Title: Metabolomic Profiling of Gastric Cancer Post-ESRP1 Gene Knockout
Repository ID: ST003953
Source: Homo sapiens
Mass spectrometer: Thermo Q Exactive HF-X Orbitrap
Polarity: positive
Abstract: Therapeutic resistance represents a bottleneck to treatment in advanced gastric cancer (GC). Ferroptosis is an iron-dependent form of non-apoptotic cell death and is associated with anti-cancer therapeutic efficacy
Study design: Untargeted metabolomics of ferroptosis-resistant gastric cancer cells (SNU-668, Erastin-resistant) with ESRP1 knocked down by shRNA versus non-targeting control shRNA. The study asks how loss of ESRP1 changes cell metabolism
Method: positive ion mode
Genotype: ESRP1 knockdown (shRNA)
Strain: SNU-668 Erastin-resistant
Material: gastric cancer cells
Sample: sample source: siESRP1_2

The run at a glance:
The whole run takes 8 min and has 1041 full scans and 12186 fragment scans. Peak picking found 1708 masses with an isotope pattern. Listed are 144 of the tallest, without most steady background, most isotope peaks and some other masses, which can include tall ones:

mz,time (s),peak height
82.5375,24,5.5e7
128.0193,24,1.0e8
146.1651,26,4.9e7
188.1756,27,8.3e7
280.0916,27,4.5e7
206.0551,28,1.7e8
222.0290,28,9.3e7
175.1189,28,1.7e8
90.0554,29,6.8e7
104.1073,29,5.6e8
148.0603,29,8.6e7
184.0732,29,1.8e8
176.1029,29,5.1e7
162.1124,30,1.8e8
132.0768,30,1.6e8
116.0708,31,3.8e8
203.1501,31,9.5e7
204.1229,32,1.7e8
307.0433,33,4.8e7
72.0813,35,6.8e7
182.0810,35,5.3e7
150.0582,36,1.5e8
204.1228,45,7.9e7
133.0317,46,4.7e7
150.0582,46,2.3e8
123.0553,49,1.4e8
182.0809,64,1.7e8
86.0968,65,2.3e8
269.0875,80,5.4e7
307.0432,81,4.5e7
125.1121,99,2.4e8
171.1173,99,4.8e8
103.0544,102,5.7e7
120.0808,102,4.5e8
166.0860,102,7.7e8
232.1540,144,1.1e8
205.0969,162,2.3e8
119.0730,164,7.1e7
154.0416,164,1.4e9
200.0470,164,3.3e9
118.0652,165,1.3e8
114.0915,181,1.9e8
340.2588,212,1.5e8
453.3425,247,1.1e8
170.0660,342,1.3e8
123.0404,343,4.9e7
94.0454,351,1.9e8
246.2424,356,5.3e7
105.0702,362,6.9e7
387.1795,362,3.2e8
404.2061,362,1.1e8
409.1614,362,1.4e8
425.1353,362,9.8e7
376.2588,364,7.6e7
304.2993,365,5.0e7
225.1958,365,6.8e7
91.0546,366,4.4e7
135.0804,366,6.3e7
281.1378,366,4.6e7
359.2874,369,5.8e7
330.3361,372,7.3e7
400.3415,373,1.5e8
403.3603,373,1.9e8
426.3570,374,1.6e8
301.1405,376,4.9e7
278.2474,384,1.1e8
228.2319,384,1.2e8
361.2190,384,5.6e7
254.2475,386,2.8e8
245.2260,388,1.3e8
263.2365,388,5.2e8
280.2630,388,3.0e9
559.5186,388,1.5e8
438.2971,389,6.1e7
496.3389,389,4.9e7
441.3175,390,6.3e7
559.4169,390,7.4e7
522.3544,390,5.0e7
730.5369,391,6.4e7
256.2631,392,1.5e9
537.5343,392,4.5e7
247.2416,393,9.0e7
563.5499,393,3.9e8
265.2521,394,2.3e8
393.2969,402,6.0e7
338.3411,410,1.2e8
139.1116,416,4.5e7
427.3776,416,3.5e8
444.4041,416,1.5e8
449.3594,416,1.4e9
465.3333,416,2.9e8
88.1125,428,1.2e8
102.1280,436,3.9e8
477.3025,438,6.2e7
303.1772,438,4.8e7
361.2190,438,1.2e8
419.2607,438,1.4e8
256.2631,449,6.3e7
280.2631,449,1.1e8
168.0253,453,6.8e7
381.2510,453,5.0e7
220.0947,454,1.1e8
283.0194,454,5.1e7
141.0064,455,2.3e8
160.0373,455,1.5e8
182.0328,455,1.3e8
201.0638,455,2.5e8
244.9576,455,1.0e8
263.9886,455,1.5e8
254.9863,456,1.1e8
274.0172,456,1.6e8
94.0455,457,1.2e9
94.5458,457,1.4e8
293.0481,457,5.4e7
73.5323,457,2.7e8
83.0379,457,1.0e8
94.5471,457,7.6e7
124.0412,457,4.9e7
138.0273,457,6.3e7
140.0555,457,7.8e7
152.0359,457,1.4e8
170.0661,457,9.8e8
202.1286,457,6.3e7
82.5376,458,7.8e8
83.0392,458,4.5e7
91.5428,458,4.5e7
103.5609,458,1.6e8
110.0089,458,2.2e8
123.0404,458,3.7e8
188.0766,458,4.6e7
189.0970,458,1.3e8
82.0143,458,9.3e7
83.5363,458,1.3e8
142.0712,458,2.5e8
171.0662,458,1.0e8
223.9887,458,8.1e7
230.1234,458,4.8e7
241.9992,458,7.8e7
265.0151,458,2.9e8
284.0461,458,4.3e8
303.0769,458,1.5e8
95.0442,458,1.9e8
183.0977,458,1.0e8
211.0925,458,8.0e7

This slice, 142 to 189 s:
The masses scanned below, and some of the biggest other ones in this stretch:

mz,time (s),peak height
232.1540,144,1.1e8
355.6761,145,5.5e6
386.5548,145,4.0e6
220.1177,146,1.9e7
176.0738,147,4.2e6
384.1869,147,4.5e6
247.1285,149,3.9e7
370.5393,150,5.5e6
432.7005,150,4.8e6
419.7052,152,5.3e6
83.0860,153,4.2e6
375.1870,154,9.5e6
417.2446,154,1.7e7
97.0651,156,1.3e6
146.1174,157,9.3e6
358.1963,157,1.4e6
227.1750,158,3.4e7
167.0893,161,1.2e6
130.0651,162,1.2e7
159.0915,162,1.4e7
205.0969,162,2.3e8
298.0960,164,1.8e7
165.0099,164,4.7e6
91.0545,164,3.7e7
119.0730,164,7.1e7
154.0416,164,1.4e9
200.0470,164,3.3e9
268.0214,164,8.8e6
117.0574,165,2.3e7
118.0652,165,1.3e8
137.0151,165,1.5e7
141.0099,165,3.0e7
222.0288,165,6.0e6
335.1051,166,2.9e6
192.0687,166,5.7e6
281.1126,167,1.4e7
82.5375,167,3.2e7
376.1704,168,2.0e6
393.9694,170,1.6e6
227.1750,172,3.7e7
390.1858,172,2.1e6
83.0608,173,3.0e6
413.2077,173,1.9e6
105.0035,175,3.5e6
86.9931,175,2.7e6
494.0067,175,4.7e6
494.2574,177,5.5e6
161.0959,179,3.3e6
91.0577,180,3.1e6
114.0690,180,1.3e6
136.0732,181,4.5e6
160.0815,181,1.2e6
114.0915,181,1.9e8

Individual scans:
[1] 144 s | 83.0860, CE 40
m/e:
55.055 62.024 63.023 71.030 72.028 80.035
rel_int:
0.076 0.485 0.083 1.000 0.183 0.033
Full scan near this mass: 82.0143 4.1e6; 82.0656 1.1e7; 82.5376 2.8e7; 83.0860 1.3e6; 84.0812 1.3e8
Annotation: Small ions: 55.055 C4H7+. The spectrum may be mixed.

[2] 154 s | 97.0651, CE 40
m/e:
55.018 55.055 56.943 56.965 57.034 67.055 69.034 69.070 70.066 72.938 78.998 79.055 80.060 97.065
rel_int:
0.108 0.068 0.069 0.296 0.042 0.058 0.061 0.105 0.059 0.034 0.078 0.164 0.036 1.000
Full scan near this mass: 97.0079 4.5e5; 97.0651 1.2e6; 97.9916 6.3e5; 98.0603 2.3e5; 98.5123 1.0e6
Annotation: Neutral losses: H2O to 79.055, CO to 69.070, C2H2O to 55.055, C3H6 to 55.018. Small ions: 79.055 C6H7+, 69.070 C5H9+, 69.034 C4H5O+, 55.018 C3H3O+.

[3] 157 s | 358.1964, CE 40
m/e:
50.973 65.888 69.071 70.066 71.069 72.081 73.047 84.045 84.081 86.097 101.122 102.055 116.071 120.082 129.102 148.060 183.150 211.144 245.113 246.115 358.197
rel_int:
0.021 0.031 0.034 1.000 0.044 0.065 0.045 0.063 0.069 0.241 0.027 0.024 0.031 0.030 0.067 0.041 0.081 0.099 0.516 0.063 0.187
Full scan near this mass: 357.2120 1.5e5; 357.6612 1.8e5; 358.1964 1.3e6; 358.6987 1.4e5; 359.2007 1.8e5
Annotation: Tentatively Ile-Pro-Glu, CCC(C)C(N)C(=O)N1CCCC1C(=O)NC(CCC(=O)O)C(=O)O or a related isomer (C16H27N3O6, [M+H]+). Estimated probability 0.53.
Fragment ions:
  358.197 C16H28N3O6+ (precursor)
  245.113 C10H17N2O5+
  211.144 C11H19N2O2+
  183.150 C10H19N2O+
  148.060 C5H10NO4+
  129.102 C6H13N2O+
  86.097 C5H12N+
  84.081 C5H10N+
  84.045 C4H6NO+
  72.081 C4H10N+
  70.066 C4H8N+
Structure candidates for C16H27N3O6 [M+H]+, most likely first:
  Ile-Pro-Glu, CCC(C)C(N)C(=O)N1CCCC1C(=O)NC(CCC(=O)O)C(=O)O 0.13
  Leu-Pro-Glu, CC(C)CC(N)C(=O)N1CCCC1C(=O)NC(CCC(=O)O)C(=O)O 0.10
  something else 0.77

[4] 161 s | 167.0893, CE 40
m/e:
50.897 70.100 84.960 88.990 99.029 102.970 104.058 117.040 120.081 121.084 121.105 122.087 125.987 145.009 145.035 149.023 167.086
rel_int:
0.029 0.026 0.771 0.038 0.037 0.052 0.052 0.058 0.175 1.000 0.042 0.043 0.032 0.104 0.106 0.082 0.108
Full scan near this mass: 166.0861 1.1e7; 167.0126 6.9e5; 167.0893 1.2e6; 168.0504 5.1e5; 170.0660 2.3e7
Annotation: Composition C9H12NO2+; not identified further. What was isolated is the M+1 isotope of that ion.

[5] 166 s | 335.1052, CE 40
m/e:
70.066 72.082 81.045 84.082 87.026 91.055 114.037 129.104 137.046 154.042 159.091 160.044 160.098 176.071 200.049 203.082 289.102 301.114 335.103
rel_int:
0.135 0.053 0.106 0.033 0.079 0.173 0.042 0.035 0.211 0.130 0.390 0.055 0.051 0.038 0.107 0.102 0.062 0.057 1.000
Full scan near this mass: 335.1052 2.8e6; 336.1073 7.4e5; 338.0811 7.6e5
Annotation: Small ions: 91.055 C7H7+, 81.045 C4H5N2+.

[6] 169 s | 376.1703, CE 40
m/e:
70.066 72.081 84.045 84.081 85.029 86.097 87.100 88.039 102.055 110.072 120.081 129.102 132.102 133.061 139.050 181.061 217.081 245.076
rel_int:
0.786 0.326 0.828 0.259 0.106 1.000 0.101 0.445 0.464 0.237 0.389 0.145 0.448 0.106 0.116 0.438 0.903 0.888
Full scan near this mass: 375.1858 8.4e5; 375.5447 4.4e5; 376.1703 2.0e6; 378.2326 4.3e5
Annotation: C15H26N3O8+; most likely C15H25N3O8 as [M+H]+. No structure assigned. Estimated probability 0.96. Class: Polypeptides.
Fragment ions:
  181.061 C8H9N2O3+
  139.050 C6H7N2O2+
  133.061 C4H9N2O3+
  132.102 C6H14NO2+
  129.102 C6H13N2O+
  120.081 C8H10N+
  110.072 C5H8N3+
  102.055 C4H8NO2+
  88.039 C3H6NO2+
  86.097 C5H12N+
  85.029 C4H5O2+
  84.081 C5H10N+
  84.045 C4H6NO+
  72.081 C4H10N+
  70.066 C4H8N+
Structure candidates for C15H25N3O8 [M+H]+, most likely first:
  Asp-Glu-Ile, CCC(C)C(NC(=O)C(CCC(=O)O)NC(=O)C(N)CC(=O)O)C(=O)O 0.12
  Asp-Glu-Leu, CC(C)CC(NC(=O)C(CCC(=O)O)NC(=O)C(N)CC(=O)O)C(=O)O 0.10
  Glu-Asp-Leu, CC(C)CC(NC(=O)C(CC(=O)O)NC(=O)C(N)CCC(=O)O)C(=O)O 0.03
  something else 0.75

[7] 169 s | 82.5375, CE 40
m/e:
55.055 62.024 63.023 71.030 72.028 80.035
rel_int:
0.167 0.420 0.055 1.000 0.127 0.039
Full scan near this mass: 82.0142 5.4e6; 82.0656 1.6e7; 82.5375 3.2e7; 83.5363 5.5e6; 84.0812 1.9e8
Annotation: Unassigned. The spectrum may be mixed.

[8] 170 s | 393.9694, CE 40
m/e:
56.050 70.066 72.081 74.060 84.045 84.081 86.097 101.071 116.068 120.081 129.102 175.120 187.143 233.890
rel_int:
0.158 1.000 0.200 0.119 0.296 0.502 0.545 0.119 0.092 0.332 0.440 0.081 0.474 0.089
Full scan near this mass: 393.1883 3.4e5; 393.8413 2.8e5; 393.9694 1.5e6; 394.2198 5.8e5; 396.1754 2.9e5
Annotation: Small ions: 129.102 C6H13N2O+, 120.081 C8H10N+, 101.071 C4H9N2O+, 86.097 C5H12N+, 84.081 C5H10N+, 84.045 C4H6NO+, 74.060 C3H8NO+, 72.081 C4H10N+, 70.066 C4H8N+, 56.050 C3H6N+.

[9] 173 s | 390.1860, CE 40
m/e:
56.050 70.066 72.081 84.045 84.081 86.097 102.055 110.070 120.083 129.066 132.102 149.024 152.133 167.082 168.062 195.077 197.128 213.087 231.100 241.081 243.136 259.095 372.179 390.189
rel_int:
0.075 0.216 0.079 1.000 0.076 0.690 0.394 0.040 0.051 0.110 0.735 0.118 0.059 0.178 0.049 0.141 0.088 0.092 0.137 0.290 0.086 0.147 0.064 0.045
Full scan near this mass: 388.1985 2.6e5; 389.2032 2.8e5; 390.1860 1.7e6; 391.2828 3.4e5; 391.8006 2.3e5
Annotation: Tentatively Glu-Glu-Leu, CC(C)CC(NC(=O)C(CCC(=O)O)NC(=O)C(N)CCC(=O)O)C(=O)O or a related isomer (C16H27N3O8, [M+H]+). Estimated probability 0.52.
Fragment ions:
  390.189 C16H28N3O8+ (precursor)
  259.095 C13H13N3O3+•
  241.081 C10H13N2O5+
  213.087 C9H13N2O4+
  197.128 C10H17N2O2+
  195.077 C9H11N2O3+
  168.062 C3H10N3O5+
  167.082 C8H11N2O2+
  149.024 C8H5O3+
  132.102 C6H14NO2+
  129.066 C5H9N2O2+
  102.055 C4H8NO2+
  86.097 C5H12N+
  84.081 C5H10N+
  84.045 C4H6NO+
  72.081 C4H10N+
  70.066 C4H8N+
  56.050 C3H6N+
Structure candidates for C16H27N3O8 [M+H]+, most likely first:
  Glu-Glu-Leu, CC(C)CC(NC(=O)C(CCC(=O)O)NC(=O)C(N)CCC(=O)O)C(=O)O 0.34
  Glu-Glu-Ile, CCC(C)C(NC(=O)C(CCC(=O)O)NC(=O)C(N)CCC(=O)O)C(=O)O 0.10
  something else 0.56

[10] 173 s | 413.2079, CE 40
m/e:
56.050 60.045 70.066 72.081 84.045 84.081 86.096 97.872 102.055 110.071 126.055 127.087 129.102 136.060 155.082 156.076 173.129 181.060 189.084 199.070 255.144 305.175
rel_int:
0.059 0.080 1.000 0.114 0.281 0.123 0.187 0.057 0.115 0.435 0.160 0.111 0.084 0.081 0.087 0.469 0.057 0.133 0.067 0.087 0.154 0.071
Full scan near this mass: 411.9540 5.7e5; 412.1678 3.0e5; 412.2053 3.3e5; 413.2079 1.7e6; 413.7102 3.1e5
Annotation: Small ions: 173.129 C8H17N2O2+, 155.082 C7H11N2O2+, 129.102 C6H13N2O+, 127.087 C6H11N2O+, 126.055 C6H8NO2+, 110.071 C5H8N3+, 102.055 C4H8NO2+, 86.096 C5H12N+, 84.081 C5H10N+, 84.045 C4H6NO+, 72.081 C4H10N+, 70.066 C4H8N+, 60.045 C2H6NO+, 56.050 C3H6N+.

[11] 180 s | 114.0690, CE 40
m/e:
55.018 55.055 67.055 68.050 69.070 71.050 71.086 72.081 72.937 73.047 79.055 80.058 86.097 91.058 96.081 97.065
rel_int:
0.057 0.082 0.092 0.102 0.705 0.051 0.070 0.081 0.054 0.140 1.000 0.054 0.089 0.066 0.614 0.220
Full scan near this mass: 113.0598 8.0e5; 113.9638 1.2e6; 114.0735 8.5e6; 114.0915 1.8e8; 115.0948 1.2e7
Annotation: Small ions: 97.065 C6H9O+, 71.050 C4H7O+, 69.070 C5H9+, 67.055 C5H7+, 55.055 C4H7+, 55.018 C3H3O+. The spectrum may be mixed.

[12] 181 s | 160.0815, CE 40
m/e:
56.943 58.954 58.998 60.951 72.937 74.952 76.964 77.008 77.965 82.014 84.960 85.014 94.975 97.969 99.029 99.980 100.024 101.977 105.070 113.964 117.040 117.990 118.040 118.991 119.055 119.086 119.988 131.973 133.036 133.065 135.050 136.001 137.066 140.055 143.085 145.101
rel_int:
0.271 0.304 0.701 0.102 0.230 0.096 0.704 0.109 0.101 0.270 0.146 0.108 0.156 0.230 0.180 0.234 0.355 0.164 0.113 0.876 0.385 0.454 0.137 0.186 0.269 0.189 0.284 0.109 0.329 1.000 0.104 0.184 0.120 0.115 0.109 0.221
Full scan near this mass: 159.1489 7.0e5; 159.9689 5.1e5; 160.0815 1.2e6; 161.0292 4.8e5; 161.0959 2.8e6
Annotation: Likely magnesium adduct ion: MgC5H14NO3+. Estimated probability 0.57.

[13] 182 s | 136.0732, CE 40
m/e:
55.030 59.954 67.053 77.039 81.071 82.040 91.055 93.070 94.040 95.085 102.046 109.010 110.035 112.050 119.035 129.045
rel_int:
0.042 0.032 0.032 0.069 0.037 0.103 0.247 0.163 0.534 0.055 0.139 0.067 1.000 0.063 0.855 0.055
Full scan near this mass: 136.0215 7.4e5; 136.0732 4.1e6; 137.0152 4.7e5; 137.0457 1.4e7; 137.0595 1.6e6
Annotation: Small ions: 94.040 C4H4N3+, 82.040 C3H4N3+.

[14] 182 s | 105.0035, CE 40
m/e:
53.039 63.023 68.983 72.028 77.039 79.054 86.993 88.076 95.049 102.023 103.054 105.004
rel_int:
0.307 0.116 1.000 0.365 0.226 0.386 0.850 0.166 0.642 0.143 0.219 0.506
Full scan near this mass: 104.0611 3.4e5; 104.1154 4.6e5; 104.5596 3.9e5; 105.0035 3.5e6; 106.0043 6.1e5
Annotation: Neutral losses: H2O to 86.993, 2 H2O to 68.983.

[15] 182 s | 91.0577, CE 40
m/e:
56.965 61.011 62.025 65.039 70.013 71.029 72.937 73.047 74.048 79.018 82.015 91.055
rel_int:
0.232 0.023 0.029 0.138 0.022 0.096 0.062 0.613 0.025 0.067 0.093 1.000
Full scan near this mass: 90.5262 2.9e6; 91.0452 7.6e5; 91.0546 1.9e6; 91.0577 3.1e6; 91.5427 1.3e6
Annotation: Reads as siloxane background ion. A better scan would help confirm this. Estimated probability 0.93. The spectrum may be mixed.

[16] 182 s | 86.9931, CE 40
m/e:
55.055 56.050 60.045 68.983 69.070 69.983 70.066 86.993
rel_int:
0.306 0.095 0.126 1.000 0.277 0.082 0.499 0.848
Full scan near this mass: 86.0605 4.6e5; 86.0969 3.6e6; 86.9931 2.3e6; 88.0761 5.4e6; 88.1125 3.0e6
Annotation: Neutral losses: H2O to 68.983.

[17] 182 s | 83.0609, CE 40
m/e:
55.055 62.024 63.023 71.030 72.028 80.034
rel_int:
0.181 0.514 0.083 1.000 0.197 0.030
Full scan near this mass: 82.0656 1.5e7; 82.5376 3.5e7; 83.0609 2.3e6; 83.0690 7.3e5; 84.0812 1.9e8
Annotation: Small ions: 55.055 C4H7+. The spectrum may be mixed.

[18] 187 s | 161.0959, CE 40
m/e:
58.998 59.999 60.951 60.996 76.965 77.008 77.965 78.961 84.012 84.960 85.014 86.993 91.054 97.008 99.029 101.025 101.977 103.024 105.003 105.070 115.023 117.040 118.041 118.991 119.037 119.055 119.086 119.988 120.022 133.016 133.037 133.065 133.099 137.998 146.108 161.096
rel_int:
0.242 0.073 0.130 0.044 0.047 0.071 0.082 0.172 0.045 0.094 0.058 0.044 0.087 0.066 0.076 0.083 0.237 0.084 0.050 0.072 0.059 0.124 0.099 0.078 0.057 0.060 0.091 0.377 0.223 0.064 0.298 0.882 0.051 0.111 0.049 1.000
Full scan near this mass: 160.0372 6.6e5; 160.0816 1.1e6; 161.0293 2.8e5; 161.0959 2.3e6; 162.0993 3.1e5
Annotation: Ion formula probably C11H13O+.

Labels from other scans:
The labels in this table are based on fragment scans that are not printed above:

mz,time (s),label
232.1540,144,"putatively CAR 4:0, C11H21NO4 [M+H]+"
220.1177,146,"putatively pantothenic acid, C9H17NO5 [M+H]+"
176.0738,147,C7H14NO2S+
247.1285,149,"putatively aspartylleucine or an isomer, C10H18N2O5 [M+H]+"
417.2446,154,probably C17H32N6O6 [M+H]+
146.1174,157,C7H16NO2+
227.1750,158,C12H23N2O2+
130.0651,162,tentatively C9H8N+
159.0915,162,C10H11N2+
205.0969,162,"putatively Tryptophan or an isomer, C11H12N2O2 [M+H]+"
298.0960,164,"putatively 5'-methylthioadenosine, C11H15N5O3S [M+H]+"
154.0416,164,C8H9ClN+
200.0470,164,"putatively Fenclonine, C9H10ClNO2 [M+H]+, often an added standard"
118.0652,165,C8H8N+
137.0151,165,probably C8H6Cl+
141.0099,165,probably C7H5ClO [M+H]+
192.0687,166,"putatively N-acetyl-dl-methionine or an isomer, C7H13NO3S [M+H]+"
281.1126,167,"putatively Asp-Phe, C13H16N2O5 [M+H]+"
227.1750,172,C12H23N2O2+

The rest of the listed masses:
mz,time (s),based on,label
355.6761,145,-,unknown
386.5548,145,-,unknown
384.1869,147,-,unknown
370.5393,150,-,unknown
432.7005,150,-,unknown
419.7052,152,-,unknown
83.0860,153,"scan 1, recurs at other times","unknown (perhaps background, or a peak's tail)"
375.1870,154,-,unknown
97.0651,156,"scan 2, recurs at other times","unknown (perhaps background, or a peak's tail)"
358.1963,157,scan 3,"tentatively Ile-Pro-Glu or an isomer, C16H27N3O6 [M+H]+"
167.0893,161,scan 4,perhaps an isotope peak of C9H12NO2+
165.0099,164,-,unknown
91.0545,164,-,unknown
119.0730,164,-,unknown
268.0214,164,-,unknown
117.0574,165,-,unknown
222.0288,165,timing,"probably [M+Na]+ of the molecule that gives 200.0470 (putatively Fenclonine), often an added standard"
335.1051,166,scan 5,unknown
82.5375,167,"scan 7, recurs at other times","unknown (perhaps background, or a peak's tail)"
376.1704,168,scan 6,probably C15H25N3O8 [M+H]+
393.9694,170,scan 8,unknown
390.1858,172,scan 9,"tentatively Glu-Glu-Leu or an isomer, C16H27N3O8 [M+H]+"
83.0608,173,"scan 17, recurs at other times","unknown (perhaps background, or a peak's tail)"
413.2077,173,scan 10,unknown
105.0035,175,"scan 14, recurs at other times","unknown (perhaps background, or a peak's tail)"
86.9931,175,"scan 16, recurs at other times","unknown (perhaps background, or a peak's tail)"
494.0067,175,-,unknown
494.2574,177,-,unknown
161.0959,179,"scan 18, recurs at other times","tentatively C11H13O+ (perhaps background, or a peak's tail)"
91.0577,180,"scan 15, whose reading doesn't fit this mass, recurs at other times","unknown (perhaps background, or a peak's tail)"
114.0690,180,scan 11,unknown
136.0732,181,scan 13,unknown
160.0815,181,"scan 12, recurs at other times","probably a magnesium adduct ion (perhaps background, or a peak's tail)"
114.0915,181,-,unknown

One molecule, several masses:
- At 164 s, 2 masses probably come from one molecule, putatively Fenclonine (C9H10ClNO2), often an added standard: 200.0470 [M+H]+ and 222.0288 [M+Na]+.